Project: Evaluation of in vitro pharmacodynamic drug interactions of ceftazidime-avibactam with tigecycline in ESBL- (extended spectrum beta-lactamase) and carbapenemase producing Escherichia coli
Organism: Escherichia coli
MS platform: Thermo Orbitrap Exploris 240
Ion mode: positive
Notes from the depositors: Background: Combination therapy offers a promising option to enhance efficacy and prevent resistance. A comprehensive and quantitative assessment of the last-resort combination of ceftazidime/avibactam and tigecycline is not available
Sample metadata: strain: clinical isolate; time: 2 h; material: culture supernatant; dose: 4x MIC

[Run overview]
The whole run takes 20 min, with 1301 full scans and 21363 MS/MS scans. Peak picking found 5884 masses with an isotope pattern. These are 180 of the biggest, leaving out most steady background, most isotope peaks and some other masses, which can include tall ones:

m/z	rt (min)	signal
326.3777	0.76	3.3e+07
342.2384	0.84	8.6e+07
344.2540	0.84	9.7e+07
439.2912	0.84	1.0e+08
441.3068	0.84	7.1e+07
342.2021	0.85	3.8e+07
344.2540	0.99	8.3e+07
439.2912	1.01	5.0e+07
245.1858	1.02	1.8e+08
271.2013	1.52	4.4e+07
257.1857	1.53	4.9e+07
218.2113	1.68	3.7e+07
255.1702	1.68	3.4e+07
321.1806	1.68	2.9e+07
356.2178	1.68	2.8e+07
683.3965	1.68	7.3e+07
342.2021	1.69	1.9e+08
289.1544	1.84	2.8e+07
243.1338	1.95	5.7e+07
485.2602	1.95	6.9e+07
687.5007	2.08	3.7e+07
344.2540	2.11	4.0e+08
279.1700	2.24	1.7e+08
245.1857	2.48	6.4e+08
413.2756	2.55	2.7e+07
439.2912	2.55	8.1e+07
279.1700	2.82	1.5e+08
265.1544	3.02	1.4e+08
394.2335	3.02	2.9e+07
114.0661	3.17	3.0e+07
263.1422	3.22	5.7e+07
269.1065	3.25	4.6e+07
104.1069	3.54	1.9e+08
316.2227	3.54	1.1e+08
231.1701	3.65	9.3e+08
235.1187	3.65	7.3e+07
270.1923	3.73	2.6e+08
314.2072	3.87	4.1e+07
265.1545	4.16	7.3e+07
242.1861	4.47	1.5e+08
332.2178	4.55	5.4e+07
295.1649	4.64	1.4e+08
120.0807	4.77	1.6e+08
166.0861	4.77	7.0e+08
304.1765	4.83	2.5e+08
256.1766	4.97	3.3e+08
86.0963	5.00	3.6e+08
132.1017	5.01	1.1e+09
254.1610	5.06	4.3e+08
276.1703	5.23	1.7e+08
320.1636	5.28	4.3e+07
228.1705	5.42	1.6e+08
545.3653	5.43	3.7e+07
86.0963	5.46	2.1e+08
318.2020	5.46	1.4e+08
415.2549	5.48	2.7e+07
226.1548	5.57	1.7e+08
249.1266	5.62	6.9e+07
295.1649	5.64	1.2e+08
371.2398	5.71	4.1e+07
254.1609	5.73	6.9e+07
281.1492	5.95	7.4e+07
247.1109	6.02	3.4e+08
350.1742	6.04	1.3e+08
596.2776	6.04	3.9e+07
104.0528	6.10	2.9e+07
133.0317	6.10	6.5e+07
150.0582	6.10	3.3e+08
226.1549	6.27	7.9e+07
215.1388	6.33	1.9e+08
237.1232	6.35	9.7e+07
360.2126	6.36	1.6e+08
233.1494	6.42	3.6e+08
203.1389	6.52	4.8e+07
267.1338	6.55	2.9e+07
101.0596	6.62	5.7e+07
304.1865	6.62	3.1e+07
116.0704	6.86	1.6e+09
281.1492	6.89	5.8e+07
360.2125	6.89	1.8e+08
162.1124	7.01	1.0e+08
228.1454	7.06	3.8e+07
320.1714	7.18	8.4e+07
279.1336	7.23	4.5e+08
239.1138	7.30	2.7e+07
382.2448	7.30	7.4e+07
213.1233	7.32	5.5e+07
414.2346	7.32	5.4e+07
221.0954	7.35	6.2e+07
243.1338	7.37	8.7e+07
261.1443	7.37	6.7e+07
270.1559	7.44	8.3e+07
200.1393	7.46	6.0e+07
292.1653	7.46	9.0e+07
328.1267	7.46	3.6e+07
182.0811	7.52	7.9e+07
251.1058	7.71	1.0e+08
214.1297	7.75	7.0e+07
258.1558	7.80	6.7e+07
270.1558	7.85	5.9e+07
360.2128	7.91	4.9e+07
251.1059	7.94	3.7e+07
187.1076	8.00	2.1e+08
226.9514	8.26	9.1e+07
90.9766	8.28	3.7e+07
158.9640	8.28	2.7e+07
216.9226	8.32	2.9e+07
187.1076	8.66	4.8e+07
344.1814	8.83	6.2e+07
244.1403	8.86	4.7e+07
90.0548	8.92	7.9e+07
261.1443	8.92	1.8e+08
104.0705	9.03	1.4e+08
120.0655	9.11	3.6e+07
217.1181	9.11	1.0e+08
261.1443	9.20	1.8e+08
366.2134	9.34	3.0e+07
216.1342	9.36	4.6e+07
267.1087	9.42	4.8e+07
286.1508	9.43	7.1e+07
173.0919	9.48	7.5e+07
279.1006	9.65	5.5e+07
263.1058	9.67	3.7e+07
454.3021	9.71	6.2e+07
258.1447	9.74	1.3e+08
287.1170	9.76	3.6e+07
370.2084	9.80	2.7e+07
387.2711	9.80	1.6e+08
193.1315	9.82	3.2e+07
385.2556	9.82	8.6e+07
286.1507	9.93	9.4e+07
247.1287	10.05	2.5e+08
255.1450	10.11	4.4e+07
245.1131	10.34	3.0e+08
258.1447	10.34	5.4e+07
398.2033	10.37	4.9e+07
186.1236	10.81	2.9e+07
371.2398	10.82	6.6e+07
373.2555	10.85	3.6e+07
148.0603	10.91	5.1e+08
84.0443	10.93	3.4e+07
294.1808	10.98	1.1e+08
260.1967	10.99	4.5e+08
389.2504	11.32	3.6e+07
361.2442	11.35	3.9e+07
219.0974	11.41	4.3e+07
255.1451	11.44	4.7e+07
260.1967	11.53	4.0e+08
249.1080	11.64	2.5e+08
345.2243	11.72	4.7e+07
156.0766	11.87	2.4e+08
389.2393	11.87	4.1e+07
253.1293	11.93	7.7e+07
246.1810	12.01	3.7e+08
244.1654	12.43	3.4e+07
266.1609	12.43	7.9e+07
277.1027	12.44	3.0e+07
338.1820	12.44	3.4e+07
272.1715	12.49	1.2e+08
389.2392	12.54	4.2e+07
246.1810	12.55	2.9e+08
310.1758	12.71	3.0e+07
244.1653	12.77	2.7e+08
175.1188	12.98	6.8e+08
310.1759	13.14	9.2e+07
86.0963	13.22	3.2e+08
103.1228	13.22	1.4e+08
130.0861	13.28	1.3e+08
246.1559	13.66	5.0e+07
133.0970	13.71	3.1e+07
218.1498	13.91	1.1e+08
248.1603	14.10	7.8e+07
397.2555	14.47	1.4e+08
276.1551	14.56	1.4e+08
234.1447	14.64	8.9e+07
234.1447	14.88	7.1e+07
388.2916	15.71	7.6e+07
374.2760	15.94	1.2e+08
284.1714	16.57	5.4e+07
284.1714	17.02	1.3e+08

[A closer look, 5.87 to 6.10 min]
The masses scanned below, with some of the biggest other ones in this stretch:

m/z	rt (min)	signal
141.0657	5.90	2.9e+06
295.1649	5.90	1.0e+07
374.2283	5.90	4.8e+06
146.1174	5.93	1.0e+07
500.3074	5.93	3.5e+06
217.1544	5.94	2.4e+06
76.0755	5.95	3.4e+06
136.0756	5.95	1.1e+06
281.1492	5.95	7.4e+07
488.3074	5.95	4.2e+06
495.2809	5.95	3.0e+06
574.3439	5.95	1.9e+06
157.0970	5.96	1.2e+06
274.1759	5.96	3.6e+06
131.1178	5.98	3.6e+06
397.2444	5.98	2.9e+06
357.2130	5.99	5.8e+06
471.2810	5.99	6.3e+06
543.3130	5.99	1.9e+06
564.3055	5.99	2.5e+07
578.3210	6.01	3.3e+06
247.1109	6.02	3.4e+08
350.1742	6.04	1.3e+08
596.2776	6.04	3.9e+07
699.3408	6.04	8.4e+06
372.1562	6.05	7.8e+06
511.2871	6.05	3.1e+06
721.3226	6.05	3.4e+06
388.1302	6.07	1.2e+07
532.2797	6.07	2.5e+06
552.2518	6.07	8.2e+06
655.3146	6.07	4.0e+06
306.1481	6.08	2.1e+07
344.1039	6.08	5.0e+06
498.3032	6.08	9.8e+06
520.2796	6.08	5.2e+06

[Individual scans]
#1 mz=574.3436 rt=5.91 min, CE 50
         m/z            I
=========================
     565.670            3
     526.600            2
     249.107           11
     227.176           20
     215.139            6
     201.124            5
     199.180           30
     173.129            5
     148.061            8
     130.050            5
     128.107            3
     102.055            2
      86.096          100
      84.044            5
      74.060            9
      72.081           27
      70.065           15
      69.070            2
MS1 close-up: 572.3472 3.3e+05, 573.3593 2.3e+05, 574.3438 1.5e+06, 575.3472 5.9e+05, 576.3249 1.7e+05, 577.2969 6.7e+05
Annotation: Ion formula C26H48N5O9+; adduct and structure open.
Fragment ions:
- 70.065 C4H8N+
- 72.081 C4H10N+
- 74.060 C3H8NO+
- 84.044 C4H6NO+
- 86.096 C5H12N+
- 130.050 C5H8NO3+
- 173.129 C8H17N2O2+
- 199.180 C11H23N2O+
- 201.124 C9H17N2O3+
- 215.139 C10H19N2O3+
- 227.176 C12H23N2O2+

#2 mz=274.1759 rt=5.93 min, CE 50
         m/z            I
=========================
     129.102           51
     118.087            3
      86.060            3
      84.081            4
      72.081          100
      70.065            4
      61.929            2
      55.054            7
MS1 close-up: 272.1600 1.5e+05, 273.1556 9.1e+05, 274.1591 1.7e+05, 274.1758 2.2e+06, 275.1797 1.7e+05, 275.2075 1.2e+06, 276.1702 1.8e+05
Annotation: Likely formula C12H23N3O4 ([M+H]+, ion C12H24N3O4+).
Possible structures for C12H23N3O4 [M+H]+ (probability):
- Gly-Val-Val, CC(C)C(NC(=O)C(NC(=O)CN)C(C)C)C(=O)O, p=0.45
- Val-Gly-Val, CC(C)C(N)C(=O)NCC(=O)NC(C(=O)O)C(C)C, p=0.05
- not listed, p=0.50
Fragment ions:
- 55.054 C4H7+
- 72.081 C4H10N+
- 129.102 C6H13N2O+

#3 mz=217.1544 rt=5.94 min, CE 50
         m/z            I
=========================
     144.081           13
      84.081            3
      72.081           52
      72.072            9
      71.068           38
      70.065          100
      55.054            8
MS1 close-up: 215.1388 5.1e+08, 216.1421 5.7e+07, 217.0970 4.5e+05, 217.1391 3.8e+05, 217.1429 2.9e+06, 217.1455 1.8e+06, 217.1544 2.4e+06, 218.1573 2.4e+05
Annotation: Ion formula C10H21N2O3+; adduct and structure open.
Fragment ions:
- 55.054 C4H7+
- 70.065 C4H8N+
- 72.081 C4H10N+

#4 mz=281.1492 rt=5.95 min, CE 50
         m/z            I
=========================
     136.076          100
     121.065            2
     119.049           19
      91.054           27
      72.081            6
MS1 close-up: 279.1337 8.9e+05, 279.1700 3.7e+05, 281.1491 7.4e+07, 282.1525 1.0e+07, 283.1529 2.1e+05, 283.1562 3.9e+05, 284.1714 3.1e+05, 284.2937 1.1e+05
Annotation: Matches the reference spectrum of Tyrosyl-Valine. Formula C14H20N2O4, ion [M+H]+, structure c1cc(O)ccc1CC(N)C(=O)NC(C(=O)O)C(C)C.
Fragment ions:
- 72.081 C4H10N+ valine immonium
- 91.054 C7H7+ benzyl/tropylium
- 119.049 C8H7O+
- 121.065 C8H9O+
- 136.076 C8H10NO+ tyrosine immonium

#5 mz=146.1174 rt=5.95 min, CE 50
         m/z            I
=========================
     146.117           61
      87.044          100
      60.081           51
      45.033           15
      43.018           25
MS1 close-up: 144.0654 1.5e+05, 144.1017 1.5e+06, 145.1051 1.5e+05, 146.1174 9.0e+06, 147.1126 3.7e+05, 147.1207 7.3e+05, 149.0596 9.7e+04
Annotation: Ion formula C7H16NO2+; adduct and structure open.
Fragment ions:
- 43.018 C2H3O+
- 45.033 C2H5O+
- 60.081 C3H10N+ (loss of C4H6O2)
- 87.044 C4H7O2+ (loss of C3H9N)
- 146.117 precursor

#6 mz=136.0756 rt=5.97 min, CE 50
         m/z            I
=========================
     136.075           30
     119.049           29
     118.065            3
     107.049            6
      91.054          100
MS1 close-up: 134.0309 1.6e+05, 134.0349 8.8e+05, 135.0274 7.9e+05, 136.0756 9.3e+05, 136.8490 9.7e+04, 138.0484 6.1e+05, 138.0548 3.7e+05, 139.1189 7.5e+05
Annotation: Ion formula C8H10NO+; adduct and structure open. Possibly formed in the source.
Fragment ions:
- 91.054 C7H7+ (loss of CH3NO)
- 107.049 C7H7O+ (loss of CH3N)
- 119.049 C8H7O+ (loss of NH3)
- 136.075 precursor

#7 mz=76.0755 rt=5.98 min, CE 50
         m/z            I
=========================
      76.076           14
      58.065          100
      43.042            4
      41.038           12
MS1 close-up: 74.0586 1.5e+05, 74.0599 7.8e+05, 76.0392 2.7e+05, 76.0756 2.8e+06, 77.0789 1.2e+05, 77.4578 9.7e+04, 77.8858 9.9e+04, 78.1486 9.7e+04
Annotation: Likely 1-Amino-2-propanol, CC(O)CN (C3H9NO, [M+H]+).
Possible structures for C3H9NO [M+H]+ (probability):
- 1-Amino-2-propanol, CC(O)CN, p=0.71
- Alaninol, CC(N)CO, p=0.03
- not listed, p=0.26
Fragment ions:
- 41.038 C3H5+ (loss of H2O + NH3)
- 58.065 C3H8N+ (loss of H2O)
- 76.076 precursor

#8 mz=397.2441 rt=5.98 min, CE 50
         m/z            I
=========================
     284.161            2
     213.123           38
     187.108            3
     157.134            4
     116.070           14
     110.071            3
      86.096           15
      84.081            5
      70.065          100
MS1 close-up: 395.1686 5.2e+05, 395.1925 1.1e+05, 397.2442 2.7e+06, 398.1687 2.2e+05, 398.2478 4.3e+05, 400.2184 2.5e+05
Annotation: Likely formula C19H32N4O5 ([M+H]+, ion C19H33N4O5+). Class: Polypeptides.
Possible structures for C19H32N4O5 [M+H]+ (probability):
- CC(C)CC(N)C(=O)NC(C)C(=O)N1CCCC1C(=O)N1CCCC1C(=O)O (in silico), p=0.05
- CC(C)CC(NC(=O)C(C)N)C(=O)N1CCCC1C(=O)N1CCCC1C(=O)O (in silico), p=0.04
- CCC(C)C(NC(=O)C(C)N)C(=O)N1CCCC1C(=O)N1CCCC1C(=O)O (in silico), p=0.04
- CCC(C)C(N)C(=O)NC(C)C(=O)N1CCCC1C(=O)N1CCCC1C(=O)O (in silico), p=0.03
- not listed, p=0.84
Fragment ions:
- 70.065 C4H8N+
- 84.081 C5H10N+
- 86.096 C5H12N+
- 116.070 C5H10NO2+
- 213.123 C10H17N2O3+

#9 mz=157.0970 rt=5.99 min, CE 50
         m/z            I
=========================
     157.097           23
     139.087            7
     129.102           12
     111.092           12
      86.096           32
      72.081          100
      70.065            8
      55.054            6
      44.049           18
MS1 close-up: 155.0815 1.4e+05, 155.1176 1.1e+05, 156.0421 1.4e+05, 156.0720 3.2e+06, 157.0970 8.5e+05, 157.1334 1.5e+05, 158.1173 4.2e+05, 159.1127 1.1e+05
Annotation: Likely formula C7H12N2O2 ([M+H]+, ion C7H13N2O2+).
Fragment ions:
- 44.049 C2H6N+
- 55.054 C4H7+
- 70.065 C4H8N+ (loss of C3H5NO2)
- 72.081 C4H10N+ (loss of C3H3NO2)
- 86.096 C5H12N+ (loss of C2HNO2)
- 111.092 C6H11N2+ (loss of CH2O2)
- 129.102 C6H13N2O+ (loss of CO)
- 139.087 C7H11N2O+ (loss of H2O)
- 157.097 precursor

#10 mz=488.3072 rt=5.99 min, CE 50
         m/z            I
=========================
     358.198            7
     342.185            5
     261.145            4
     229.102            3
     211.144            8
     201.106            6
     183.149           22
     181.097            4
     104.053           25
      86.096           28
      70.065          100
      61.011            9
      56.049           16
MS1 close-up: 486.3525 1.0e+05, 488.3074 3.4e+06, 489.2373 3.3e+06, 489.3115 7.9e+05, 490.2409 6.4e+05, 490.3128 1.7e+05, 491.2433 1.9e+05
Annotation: Ion formula C22H42N5O7+; adduct and structure open. This ion alone may not settle the call.
Fragment ions:
- 56.049 C3H6N+
- 70.065 C4H8N+
- 86.096 C5H12N+
- 183.149 C10H19N2O+
- 211.144 C11H19N2O2+
- 261.145 C11H21N2O5+

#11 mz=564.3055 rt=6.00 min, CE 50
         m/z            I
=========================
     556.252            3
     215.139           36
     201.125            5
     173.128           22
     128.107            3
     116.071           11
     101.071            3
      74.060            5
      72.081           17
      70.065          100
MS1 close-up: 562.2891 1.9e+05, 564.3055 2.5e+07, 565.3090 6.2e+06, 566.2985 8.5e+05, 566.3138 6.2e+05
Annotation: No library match. Tentative formulas, best first: C32H42N3O6+, score 0.10. Small ions: 173.128 C8H17N2O2+, 116.071 C5H10NO2+, 72.081 C4H10N+, 70.065 C4H8N+.

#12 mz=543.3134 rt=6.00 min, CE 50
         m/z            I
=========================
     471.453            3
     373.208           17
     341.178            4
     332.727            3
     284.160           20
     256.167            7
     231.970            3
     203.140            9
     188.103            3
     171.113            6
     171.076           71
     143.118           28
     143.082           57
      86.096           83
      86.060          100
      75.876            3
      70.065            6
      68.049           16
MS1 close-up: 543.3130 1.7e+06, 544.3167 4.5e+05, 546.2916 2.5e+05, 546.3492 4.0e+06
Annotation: Likely formula C24H42N6O8 ([M+H]+, ion C24H43N6O8+). Class: Carboxylic acids and derivatives.
Fragment ions:
- 68.049 C4H6N+
- 70.065 C4H8N+
- 86.060 C4H8NO+
- 86.096 C5H12N+
- 143.082 C6H11N2O2+
- 143.118 C7H15N2O+
- 171.076 C7H11N2O3+
- 171.113 C8H15N2O2+
- 203.140 C9H19N2O3+
- 284.160 C13H22N3O4+
- 373.208 C16H29N4O6+

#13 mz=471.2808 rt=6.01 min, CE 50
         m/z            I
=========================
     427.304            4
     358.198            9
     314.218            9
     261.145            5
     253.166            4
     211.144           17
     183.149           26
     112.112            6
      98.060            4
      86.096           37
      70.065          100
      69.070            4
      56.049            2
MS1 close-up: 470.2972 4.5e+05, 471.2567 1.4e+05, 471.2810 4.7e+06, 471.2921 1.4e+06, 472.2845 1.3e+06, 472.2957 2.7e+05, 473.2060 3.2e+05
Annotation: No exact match. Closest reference: diprotin A, CCC(C)C(N)C(=O)N1CCCC1C(=O)NC(C(=O)O)C(C)CC ([M+H]+ 342.2387), shifted by +129.0426 (+C5H7NO3). Likely C22H38N4O7, observed as [M+H]+. The link is tentative.
Fragment ions:
- 69.070 C5H9+
- 70.065 C4H8N+
- 86.096 C5H12N+
- 98.060 C5H8NO+
- 183.149 C10H19N2O+
- 211.144 C11H19N2O2+
- 261.145 C11H21N2O5+
- 358.198 C16H28N3O6+

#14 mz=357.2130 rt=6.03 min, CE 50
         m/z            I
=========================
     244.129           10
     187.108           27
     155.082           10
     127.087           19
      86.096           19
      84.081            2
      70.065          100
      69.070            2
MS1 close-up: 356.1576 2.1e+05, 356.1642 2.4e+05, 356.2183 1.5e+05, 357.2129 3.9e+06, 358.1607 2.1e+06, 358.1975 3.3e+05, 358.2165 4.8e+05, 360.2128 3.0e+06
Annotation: Likely formula C16H28N4O5 ([M+H]+, ion C16H29N4O5+).
Possible structures for C16H28N4O5 [M+H]+ (probability):
- CCC(C)C(N)C(=O)NCC(=O)N1CCCC1C(=O)NC(C)C(=O)O (in silico), p=0.20
- not listed, p=0.80
Fragment ions:
- 70.065 C4H8N+
- 86.096 C5H12N+
- 127.087 C6H11N2O+
- 155.082 C7H11N2O2+
- 187.108 C8H15N2O3+
- 244.129 C10H18N3O4+

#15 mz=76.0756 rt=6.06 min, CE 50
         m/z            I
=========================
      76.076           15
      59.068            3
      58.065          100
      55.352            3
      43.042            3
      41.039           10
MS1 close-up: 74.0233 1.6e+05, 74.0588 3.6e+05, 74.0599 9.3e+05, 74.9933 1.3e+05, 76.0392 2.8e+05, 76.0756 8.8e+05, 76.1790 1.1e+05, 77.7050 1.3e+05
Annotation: Likely 1-Amino-2-propanol, CC(O)CN (C3H9NO, [M+H]+).
Possible structures for C3H9NO [M+H]+ (probability):
- 1-Amino-2-propanol, CC(O)CN, p=0.71
- Alaninol, CC(N)CO, p=0.03
- not listed, p=0.26
Fragment ions:
- 41.039 C3H5+ (loss of H2O + NH3)
- 58.065 C3H8N+ (loss of H2O)
- 76.076 precursor

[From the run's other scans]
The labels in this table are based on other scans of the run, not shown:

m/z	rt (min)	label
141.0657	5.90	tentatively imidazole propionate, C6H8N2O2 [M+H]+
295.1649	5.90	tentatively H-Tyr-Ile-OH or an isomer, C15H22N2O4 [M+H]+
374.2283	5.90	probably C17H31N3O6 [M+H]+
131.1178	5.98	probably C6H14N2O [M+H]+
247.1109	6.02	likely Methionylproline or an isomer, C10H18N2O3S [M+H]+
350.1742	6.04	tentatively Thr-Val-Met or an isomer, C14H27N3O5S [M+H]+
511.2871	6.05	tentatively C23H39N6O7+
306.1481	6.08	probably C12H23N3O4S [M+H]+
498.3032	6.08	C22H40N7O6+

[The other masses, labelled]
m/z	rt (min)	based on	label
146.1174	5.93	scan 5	C7H16NO2+
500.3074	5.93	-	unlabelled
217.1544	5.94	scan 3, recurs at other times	C10H21N2O3+ (perhaps background, or a peak's tail)
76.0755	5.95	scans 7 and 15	likely 1-Amino-2-propanol, C3H9NO [M+H]+
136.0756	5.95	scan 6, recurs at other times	C8H10NO+ (perhaps background, or a peak's tail)
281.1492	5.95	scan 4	putatively Tyrosyl-Valine, C14H20N2O4 [M+H]+
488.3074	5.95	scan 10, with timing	probably [M+NH4]+ of the molecule that gives 471.2810 (C22H38N4O7)
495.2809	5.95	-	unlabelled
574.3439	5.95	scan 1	C26H48N5O9+
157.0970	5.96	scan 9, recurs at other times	probably C7H12N2O2 [M+H]+ (perhaps background, or a peak's tail)
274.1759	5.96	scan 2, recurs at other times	probably C12H23N3O4 [M+H]+ (perhaps background, or a peak's tail)
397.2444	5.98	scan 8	probably C19H32N4O5 [M+H]+
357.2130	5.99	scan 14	probably C16H28N4O5 [M+H]+
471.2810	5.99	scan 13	probably C22H38N4O7 [M+H]+
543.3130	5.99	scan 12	probably C24H42N6O8 [M+H]+
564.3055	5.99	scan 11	unlabelled
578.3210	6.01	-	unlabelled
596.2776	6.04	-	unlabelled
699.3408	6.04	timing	probably [2M+H]+ of the molecule that gives 350.1742 (tentatively Thr-Val-Met or an isomer)
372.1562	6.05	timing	probably [M+Na]+ of the molecule that gives 350.1742 (tentatively Thr-Val-Met or an isomer)
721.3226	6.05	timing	probably [2M+Na]+ of the molecule that gives 350.1742 (tentatively Thr-Val-Met or an isomer)
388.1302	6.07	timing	probably [M+K]+ of the molecule that gives 350.1742 (tentatively Thr-Val-Met or an isomer)
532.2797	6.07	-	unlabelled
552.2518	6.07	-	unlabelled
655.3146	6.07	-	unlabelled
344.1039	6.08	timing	probably [M+K]+ of the molecule that gives 306.1481 (C12H23N3O4S)
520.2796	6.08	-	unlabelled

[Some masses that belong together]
- At 5.99 min, 2 masses probably come from one molecule, C22H38N4O7: 471.2810 [M+H]+ and 488.3074 [M+NH4]+.
- At 6.04 min, 5 masses probably come from one molecule, tentatively Thr-Val-Met or an isomer (C14H27N3O5S): 350.1742 [M+H]+, 372.1562 [M+Na]+, 388.1302 [M+K]+, 699.3408 [2M+H]+ and 721.3226 [2M+Na]+.
- At 6.08 min, 2 masses probably come from one molecule, C12H23N3O4S: 306.1481 [M+H]+ and 344.1039 [M+K]+.